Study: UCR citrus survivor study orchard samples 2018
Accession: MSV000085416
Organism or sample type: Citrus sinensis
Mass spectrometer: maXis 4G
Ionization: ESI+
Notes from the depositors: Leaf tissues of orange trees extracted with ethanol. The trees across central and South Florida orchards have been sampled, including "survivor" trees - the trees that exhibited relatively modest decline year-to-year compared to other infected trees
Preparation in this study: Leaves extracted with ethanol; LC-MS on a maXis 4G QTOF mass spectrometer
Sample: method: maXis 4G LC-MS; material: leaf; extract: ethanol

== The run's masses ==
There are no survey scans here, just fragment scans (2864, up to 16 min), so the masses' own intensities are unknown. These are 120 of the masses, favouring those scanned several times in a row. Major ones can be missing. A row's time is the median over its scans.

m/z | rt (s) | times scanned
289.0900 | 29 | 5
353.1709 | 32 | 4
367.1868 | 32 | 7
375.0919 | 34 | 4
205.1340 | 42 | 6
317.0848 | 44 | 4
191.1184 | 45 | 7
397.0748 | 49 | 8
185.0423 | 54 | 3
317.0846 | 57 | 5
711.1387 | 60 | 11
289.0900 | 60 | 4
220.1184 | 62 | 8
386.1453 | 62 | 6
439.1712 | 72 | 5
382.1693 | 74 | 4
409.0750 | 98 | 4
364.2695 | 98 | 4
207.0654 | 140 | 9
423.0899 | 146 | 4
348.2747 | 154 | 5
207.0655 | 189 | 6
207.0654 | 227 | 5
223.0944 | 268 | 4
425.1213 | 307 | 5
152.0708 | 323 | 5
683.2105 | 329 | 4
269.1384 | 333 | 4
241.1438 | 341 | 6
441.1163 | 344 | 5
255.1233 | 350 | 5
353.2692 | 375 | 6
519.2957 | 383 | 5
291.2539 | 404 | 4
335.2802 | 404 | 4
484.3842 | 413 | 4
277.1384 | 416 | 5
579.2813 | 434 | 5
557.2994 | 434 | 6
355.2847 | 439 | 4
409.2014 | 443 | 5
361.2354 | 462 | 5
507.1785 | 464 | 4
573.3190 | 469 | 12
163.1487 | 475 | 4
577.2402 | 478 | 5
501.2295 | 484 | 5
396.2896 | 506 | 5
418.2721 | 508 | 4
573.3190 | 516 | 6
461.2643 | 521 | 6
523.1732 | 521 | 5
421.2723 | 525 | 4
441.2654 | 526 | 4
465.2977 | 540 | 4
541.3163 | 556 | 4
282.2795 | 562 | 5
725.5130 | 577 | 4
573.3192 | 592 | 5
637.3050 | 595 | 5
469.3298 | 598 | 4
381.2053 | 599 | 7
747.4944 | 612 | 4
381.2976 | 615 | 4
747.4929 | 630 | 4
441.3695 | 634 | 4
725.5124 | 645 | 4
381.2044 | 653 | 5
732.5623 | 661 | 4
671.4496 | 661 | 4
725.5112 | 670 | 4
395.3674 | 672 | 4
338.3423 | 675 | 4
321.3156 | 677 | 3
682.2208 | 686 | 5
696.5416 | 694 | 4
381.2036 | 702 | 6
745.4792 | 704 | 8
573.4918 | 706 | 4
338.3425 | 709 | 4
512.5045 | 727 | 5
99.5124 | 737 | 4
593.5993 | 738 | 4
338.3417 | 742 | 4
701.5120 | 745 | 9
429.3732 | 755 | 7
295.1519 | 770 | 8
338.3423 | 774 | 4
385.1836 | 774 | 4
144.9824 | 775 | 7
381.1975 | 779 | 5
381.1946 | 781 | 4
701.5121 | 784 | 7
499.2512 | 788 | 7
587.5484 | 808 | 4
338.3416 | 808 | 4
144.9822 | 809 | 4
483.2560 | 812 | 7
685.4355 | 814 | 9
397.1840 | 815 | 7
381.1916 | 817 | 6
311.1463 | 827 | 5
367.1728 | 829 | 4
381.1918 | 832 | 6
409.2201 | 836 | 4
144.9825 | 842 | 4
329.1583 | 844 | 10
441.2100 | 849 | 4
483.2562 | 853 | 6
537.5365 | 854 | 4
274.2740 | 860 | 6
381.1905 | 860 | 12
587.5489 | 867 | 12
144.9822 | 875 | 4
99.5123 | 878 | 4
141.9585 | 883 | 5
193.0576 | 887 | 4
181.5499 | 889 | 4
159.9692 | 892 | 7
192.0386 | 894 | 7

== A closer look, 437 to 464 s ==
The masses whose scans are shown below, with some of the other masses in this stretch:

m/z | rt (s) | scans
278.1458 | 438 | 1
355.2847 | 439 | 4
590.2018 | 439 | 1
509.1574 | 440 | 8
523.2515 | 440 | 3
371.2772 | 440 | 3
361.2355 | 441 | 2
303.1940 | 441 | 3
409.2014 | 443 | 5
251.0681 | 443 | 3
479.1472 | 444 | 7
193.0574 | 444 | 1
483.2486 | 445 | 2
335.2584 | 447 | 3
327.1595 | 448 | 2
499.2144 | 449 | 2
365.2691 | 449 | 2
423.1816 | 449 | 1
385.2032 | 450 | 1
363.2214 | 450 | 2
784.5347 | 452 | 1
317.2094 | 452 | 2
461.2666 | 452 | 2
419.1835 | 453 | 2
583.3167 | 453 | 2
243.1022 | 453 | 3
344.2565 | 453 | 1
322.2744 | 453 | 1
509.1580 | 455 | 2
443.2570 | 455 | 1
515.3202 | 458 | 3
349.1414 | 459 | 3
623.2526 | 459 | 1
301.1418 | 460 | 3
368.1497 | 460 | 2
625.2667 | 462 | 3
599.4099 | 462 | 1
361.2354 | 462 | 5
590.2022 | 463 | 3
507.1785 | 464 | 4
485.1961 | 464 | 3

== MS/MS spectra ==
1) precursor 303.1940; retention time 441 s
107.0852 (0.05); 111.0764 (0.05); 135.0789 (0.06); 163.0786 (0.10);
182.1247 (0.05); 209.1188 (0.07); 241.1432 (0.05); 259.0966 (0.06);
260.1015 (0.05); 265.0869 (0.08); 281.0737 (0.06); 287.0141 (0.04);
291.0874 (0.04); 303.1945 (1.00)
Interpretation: Ion formula probably C17H28NaO3+. This scan alone may not settle the call.

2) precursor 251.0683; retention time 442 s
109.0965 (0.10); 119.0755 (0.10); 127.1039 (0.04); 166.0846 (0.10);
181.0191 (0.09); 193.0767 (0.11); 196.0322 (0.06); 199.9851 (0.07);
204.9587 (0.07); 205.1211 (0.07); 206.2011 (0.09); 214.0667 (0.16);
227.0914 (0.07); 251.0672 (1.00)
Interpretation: The ion is C14H12NaO3+. Another ion of the same compound would help confirm this.

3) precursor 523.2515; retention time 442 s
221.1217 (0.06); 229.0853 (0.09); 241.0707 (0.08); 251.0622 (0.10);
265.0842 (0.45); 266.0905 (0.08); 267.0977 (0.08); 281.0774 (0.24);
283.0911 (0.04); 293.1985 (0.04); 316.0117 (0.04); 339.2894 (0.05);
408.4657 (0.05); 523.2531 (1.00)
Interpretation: Not annotated.

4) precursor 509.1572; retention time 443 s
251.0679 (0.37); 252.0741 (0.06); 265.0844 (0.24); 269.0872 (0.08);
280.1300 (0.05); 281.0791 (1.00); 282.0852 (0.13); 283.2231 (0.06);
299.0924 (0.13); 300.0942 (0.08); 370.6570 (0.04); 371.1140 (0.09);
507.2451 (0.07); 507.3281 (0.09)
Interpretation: Reads as metal adduct ion. (p = 0.57)

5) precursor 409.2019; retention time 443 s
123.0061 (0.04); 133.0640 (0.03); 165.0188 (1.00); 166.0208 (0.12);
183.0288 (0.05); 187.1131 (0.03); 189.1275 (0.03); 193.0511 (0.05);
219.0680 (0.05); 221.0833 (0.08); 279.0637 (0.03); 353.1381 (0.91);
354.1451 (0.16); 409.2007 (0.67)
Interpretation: Ion formula probably C25H29O5+. This scan alone may not settle the call. (p = 0.90).
Peaks: 165.0188 C8H5O4+; 183.0288 C8H7O5+; 353.1381 C21H21O5+ (loss of C4H8); 354.1451 C21H22O5+•; 409.2007 C25H29O5+ (precursor)

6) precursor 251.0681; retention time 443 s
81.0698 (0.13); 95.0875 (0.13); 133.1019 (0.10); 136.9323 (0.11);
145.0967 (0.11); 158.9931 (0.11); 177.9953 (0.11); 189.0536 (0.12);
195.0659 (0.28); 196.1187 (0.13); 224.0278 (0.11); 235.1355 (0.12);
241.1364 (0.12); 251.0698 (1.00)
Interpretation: Small ions: 145.0967 C6H13N2O2+, 81.0698 C6H9+.

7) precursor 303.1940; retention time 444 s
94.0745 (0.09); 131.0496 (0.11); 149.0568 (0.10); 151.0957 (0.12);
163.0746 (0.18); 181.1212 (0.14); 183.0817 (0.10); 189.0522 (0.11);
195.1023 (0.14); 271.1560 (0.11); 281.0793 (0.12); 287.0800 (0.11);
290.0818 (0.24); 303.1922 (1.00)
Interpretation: Ion formula probably C17H28NaO3+. This scan alone may not settle the call.

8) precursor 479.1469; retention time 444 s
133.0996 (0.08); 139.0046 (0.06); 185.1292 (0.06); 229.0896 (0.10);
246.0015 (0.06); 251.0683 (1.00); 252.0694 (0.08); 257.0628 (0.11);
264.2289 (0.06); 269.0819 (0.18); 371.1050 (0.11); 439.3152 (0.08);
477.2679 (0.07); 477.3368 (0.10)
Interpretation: Ion formula probably C28H24NaO6+. (p = 0.60). Class: Pyrans.
Peaks: 251.0683 C14H12NaO3+; 269.0819 C16H13O4+; 371.1050 C25H16NaO2+ (loss of C3H8O4)

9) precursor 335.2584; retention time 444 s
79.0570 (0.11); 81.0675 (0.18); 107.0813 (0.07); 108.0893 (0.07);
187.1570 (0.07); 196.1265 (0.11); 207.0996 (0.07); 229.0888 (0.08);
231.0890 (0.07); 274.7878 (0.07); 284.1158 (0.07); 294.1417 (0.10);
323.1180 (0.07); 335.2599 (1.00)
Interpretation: Ion formula probably C21H35O3+.

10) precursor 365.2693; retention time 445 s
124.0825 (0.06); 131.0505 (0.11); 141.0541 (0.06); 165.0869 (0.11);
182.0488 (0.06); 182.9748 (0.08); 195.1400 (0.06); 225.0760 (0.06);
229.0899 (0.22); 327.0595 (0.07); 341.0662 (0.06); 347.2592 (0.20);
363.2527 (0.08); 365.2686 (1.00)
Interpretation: Ion formula probably C22H37O4+.

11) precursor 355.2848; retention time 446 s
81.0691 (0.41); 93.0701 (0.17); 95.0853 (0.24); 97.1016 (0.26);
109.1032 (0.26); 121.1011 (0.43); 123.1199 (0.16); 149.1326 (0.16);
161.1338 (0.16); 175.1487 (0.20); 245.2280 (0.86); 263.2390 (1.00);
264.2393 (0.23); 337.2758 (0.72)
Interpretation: The ion is C21H39O4+. This scan alone may not settle the call.

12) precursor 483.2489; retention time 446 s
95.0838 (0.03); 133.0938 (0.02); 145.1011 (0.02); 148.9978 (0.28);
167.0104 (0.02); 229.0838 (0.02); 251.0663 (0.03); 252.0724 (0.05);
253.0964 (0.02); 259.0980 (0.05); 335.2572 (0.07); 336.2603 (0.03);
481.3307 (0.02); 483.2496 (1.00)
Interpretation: Tentatively CCC=CCC=CCC=CCCCCCCCC(=O)OCC(O)COP(=O)(O)OCC or a related isomer (C23H41O7P, [M+Na]+). (p = 0.51). Class: Glycerophospholipids. This scan alone may not settle the call.
Peaks: 145.1011 C11H13+; 148.9978 C2H7NaO4P+; 251.0663 C7H17NaO6P+; 253.0964 C11H19NaO3P+; 483.2496 C23H41NaO7P+ (precursor)
Candidates for C23H41O7P [M+Na]+, with the chance of each: CCC=CCC=CCC=CCCCCCCCC(=O)OCC(O)COP(=O)(O)OCC 0.35; not listed 0.65

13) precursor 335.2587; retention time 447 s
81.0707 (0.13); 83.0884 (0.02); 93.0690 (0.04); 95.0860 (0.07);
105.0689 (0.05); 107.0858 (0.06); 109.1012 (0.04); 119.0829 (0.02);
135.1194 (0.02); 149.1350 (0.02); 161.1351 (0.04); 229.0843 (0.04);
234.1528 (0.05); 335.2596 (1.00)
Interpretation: The ion is C21H35O3+.

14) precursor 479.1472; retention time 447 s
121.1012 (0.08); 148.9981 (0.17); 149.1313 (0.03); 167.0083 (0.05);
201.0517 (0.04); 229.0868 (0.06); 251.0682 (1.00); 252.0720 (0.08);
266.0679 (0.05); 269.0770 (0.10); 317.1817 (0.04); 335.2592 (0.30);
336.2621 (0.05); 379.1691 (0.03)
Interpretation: The ion is C28H24NaO6+. This scan alone may not settle the call. (p = 0.96).
Peaks: 121.1012 C9H13+; 229.0868 C14H13O3+; 251.0682 C14H12NaO3+

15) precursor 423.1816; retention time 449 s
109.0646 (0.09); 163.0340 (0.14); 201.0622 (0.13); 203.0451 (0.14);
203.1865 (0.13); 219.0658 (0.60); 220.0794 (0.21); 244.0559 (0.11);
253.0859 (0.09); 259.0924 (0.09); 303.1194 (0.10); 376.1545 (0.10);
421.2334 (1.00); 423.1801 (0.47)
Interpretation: Ion formula probably C25H27O6+. This scan alone may not settle the call. Much of the strong signal is not assigned to this ion.

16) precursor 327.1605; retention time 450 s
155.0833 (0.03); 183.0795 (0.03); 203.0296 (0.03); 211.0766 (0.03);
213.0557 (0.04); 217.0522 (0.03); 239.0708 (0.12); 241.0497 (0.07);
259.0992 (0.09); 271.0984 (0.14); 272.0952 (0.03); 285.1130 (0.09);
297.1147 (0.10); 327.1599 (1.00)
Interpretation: The ion is C20H23O4+. This scan alone may not settle the call.

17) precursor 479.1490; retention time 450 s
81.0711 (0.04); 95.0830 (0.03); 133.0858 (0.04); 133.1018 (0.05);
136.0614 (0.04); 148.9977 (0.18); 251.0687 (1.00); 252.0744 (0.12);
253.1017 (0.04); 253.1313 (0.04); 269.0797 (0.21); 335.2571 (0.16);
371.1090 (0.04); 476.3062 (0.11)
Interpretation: Ion formula probably C28H24NaO6+. This scan alone may not settle the call. (p = 0.62).
Peaks: 133.1018 C10H13+; 251.0687 C14H12NaO3+; 253.1017 C20H13+; 269.0797 C14H14NaO4+

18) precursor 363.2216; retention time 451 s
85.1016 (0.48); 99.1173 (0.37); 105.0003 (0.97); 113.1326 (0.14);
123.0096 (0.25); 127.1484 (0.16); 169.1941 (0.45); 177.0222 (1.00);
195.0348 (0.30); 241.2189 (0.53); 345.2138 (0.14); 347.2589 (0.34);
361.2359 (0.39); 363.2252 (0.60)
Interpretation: Small ions: 127.1484 C9H19+, 113.1326 C8H17+, 99.1173 C7H15+, 85.1016 C6H13+.

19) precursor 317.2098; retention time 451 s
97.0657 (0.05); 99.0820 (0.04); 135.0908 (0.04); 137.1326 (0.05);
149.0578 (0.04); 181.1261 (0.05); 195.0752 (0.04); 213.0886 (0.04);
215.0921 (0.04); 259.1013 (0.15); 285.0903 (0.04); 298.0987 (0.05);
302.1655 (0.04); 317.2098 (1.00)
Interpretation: Ion formula probably C18H30NaO3+. Another ion of the same compound would help confirm this.

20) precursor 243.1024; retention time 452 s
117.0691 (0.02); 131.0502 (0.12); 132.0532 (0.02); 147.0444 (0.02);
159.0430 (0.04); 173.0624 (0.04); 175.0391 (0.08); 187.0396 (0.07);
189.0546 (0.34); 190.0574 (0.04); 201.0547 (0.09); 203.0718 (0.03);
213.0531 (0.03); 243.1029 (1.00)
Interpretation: The ion is C15H15O3+. This scan alone may not settle the call. (p = 0.98).
Peaks: 117.0691 C9H9+ (loss of C6H6O3); 131.0502 C9H7O+ (loss of C6H8O2); 147.0444 C9H7O2+ (loss of C6H8O); 175.0391 C10H7O3+ (loss of C5H8); 187.0396 C11H7O3+ (loss of C4H8); 189.0546 C11H9O3+ (loss of C4H6); 201.0547 C12H9O3+ (loss of C3H6); 243.1029 C15H15O3+ (precursor)
Candidates for C15H16O4 [M+H-H2O]+, with the chance of each: Auraptenol, C=C(C)C(O)Cc1c(OC)ccc2ccc(=O)oc12 0.19; Micromarin F, COc1ccc2ccc(=O)oc2c1CC=C(C)CO 0.06; not listed 0.75

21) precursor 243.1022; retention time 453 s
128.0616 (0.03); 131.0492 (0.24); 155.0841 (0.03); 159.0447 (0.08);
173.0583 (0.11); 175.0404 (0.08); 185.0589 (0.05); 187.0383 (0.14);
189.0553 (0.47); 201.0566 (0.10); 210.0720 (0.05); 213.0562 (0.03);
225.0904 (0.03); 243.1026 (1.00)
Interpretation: The ion is C15H15O3+. This scan alone may not settle the call. (p = 0.97).
Peaks: 131.0492 C9H7O+ (loss of C6H8O2); 159.0447 C10H7O2+ (loss of C5H8O); 185.0589 C12H9O2+ (loss of C3H6O); 187.0383 C11H7O3+ (loss of C4H8); 189.0553 C11H9O3+ (loss of C4H6); 225.0904 C15H13O2+ (loss of H2O); 243.1026 C15H15O3+ (precursor)
Candidates for C15H16O4 [M+H-H2O]+, with the chance of each: Auraptenol, C=C(C)C(O)Cc1c(OC)ccc2ccc(=O)oc12 0.19; Micromarin F, COc1ccc2ccc(=O)oc2c1CC=C(C)CO 0.06; not listed 0.75

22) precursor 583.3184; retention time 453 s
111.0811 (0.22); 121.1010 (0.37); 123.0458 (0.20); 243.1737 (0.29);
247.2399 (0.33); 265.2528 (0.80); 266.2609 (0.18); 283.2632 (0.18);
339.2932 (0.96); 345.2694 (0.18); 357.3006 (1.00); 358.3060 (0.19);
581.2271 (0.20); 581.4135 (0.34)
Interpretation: Small ions: 121.1010 C9H13+, 111.0811 C7H11O+.

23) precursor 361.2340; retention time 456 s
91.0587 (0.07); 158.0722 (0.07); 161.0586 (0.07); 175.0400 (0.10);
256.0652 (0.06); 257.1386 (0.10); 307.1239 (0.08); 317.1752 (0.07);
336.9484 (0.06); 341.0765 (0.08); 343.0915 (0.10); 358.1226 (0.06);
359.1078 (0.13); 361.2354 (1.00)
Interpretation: Ion formula probably C20H34NaO4+. This scan alone may not settle the call.

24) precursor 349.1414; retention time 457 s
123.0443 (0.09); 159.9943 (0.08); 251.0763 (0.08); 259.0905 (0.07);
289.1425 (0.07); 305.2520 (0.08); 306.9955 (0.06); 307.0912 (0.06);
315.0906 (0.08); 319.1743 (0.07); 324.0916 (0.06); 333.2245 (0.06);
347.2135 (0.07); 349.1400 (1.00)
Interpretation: Ion formula probably C20H22NaO4+. This scan alone may not settle the call.

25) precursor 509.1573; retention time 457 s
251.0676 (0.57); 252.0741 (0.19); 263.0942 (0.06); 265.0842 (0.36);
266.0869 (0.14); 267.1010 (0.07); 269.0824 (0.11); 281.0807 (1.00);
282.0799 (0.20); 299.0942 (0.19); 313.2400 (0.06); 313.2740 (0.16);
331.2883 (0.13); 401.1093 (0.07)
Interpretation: Reads as metal adduct ion. (p = 0.57)

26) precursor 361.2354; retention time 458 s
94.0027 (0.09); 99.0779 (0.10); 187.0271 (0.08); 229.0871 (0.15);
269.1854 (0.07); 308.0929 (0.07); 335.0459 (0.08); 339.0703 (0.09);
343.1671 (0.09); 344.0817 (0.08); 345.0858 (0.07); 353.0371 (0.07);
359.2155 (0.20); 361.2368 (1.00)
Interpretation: Ion formula probably C20H34NaO4+. This scan alone may not settle the call.

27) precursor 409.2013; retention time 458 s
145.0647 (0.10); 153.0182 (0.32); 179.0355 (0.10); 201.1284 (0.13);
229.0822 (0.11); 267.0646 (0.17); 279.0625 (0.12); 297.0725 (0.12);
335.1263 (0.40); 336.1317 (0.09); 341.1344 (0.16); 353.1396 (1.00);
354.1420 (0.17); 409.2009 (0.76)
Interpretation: Ion C25H29O5+, likely [M+H]+ of C25H28O5; structure open. This scan alone may not settle the call. (p = 0.77).
Peaks: 145.0647 C10H9O+; 153.0182 C7H5O4+; 201.1284 C14H17O+; 267.0646 C16H11O4+ (loss of C9H18O); 353.1396 C21H21O5+ (loss of C4H8); 409.2009 C25H29O5+ (precursor)
Candidates for C25H28O5 [M+H]+, with the chance of each: Abyssinone V, CC(C)=CCc1cc(C2CC(=O)c3c(O)cc(O)cc3O2)cc(CC=C(C)C)c1O 0.28; not listed 0.72

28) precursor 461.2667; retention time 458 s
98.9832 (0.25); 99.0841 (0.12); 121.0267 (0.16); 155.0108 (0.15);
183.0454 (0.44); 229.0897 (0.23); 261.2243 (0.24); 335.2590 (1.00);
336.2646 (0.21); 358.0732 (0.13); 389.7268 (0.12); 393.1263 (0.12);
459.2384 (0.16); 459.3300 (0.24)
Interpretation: Ion formula probably C23H42O7P+.

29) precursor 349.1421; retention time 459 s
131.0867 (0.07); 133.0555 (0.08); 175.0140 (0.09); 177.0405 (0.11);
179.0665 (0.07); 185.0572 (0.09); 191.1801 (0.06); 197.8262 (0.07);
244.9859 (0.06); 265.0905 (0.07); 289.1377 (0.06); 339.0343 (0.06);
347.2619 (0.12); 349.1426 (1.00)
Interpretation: Ion formula probably C20H22NaO4+. This scan alone may not settle the call.

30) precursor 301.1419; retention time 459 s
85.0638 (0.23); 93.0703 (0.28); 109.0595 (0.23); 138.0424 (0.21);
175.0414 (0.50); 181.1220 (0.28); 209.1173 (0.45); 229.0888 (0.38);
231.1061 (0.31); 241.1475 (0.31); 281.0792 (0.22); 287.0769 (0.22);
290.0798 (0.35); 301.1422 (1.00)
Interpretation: Ion formula probably C16H22NaO4+. This scan alone may not settle the call. Much of the strong signal is not assigned to this ion.

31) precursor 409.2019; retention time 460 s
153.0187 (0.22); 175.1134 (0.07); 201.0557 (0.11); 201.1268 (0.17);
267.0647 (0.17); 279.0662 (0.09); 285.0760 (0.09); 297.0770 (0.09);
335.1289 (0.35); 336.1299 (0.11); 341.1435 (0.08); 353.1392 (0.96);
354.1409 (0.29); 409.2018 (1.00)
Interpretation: Tentatively Abyssinone V, CC(C)=CCc1cc(C2CC(=O)c3c(O)cc(O)cc3O2)cc(CC=C(C)C)c1O or a related isomer (C25H28O5, [M+H]+). (p = 0.50). Class: Flavonoids.
Peaks: 153.0187 C7H5O4+; 201.0557 C12H9O3+; 201.1268 C14H17O+; 267.0647 C16H11O4+ (loss of C9H18O); 279.0662 C17H11O4+ (loss of C8H18O); 285.0760 C16H13O5+ (loss of C9H16); 297.0770 C17H13O5+ (loss of C8H16); 335.1289 C21H19O4+ (loss of C4H10O); 353.1392 C21H21O5+ (loss of C4H8); 409.2018 C25H29O5+ (precursor)
Candidates for C25H28O5 [M+H]+, with the chance of each: Abyssinone V, CC(C)=CCc1cc(C2CC(=O)c3c(O)cc(O)cc3O2)cc(CC=C(C)C)c1O 0.36; CC(C)=CCc1cc(C2CC(=O)c3c(O)cc(O)cc3O2)cc2c1OC(C)(C)CC2 0.05; not listed 0.59

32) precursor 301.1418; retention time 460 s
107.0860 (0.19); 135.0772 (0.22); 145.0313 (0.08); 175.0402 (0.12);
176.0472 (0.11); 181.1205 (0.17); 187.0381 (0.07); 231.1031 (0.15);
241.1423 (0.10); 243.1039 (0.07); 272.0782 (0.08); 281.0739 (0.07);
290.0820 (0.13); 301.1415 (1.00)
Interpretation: Ion formula probably C16H22NaO4+. This scan alone may not settle the call.

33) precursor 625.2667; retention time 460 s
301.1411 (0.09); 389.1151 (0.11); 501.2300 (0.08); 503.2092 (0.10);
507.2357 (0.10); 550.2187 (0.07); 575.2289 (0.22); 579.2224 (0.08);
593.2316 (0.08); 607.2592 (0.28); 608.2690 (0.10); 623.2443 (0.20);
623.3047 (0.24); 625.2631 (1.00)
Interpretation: Ion formula probably C35H37N4O7+. (p = 0.83). Class: Tetrapyrroles and derivatives.
Peaks: 301.1411 C16H19N3O3+•; 389.1151 C22H17N2O5+; 501.2300 C32H29N4O2+ (loss of C3H8O5); 575.2289 C34H31N4O5+; 579.2224 C33H31N4O6+ (loss of C2H6O); 625.2631 C35H37N4O7+ (precursor)

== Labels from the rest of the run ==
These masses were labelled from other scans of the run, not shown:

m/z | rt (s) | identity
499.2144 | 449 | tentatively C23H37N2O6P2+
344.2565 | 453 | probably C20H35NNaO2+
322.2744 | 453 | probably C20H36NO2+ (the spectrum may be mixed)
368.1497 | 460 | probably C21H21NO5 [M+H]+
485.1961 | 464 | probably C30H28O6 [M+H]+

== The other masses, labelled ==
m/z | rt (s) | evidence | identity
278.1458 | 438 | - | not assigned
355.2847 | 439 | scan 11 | probably C21H39O4+
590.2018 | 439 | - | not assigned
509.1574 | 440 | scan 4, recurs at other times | probably a metal adduct ion (perhaps background, or a peak's tail)
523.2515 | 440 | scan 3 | not assigned
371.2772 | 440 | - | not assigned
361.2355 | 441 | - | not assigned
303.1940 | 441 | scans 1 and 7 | tentatively C17H28NaO3+
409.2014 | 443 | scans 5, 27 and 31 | tentatively Abyssinone V or an isomer, C25H28O5 [M+H]+
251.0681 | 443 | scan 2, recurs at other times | probably C14H12NaO3+ (perhaps background, or a peak's tail)
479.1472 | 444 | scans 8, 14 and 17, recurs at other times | tentatively C28H24NaO6+ (perhaps background, or a peak's tail)
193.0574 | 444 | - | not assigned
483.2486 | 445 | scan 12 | tentatively CCC=CCC=CCC=CCCCCCCCC(=O)OCC(O)COP(=O)(O)OCC or an isomer, C23H41O7P [M+Na]+
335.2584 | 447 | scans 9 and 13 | tentatively C21H35O3+
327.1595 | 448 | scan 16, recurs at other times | probably C20H23O4+ (perhaps background, or a peak's tail)
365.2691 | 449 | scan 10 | tentatively C22H37O4+
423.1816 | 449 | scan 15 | tentatively C25H27O6+ (the spectrum may be mixed)
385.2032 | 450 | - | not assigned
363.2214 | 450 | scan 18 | not assigned
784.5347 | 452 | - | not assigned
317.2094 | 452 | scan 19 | tentatively C18H30NaO3+
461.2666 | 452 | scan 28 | tentatively C23H42O7P+
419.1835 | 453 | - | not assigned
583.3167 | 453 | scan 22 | not assigned
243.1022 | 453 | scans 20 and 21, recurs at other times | probably C15H15O3+ (perhaps background, or a peak's tail)
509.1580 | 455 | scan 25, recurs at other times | probably a metal adduct ion (perhaps background, or a peak's tail)
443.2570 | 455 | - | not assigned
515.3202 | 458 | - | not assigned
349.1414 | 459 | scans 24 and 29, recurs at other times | tentatively C20H22NaO4+ (perhaps background, or a peak's tail)
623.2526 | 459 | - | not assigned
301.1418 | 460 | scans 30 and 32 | tentatively C16H22NaO4+ (the spectrum may be mixed)
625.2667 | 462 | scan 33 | tentatively C35H37N4O7+
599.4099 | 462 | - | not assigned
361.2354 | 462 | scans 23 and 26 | tentatively C20H34NaO4+
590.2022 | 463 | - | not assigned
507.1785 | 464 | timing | probably [M+Na]+ of the molecule that gives 485.1961 (C30H28O6)

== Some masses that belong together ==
- At 464 s, 2 masses probably come from one molecule, C30H28O6: 485.1961 [M+H]+ and 507.1785 [M+Na]+.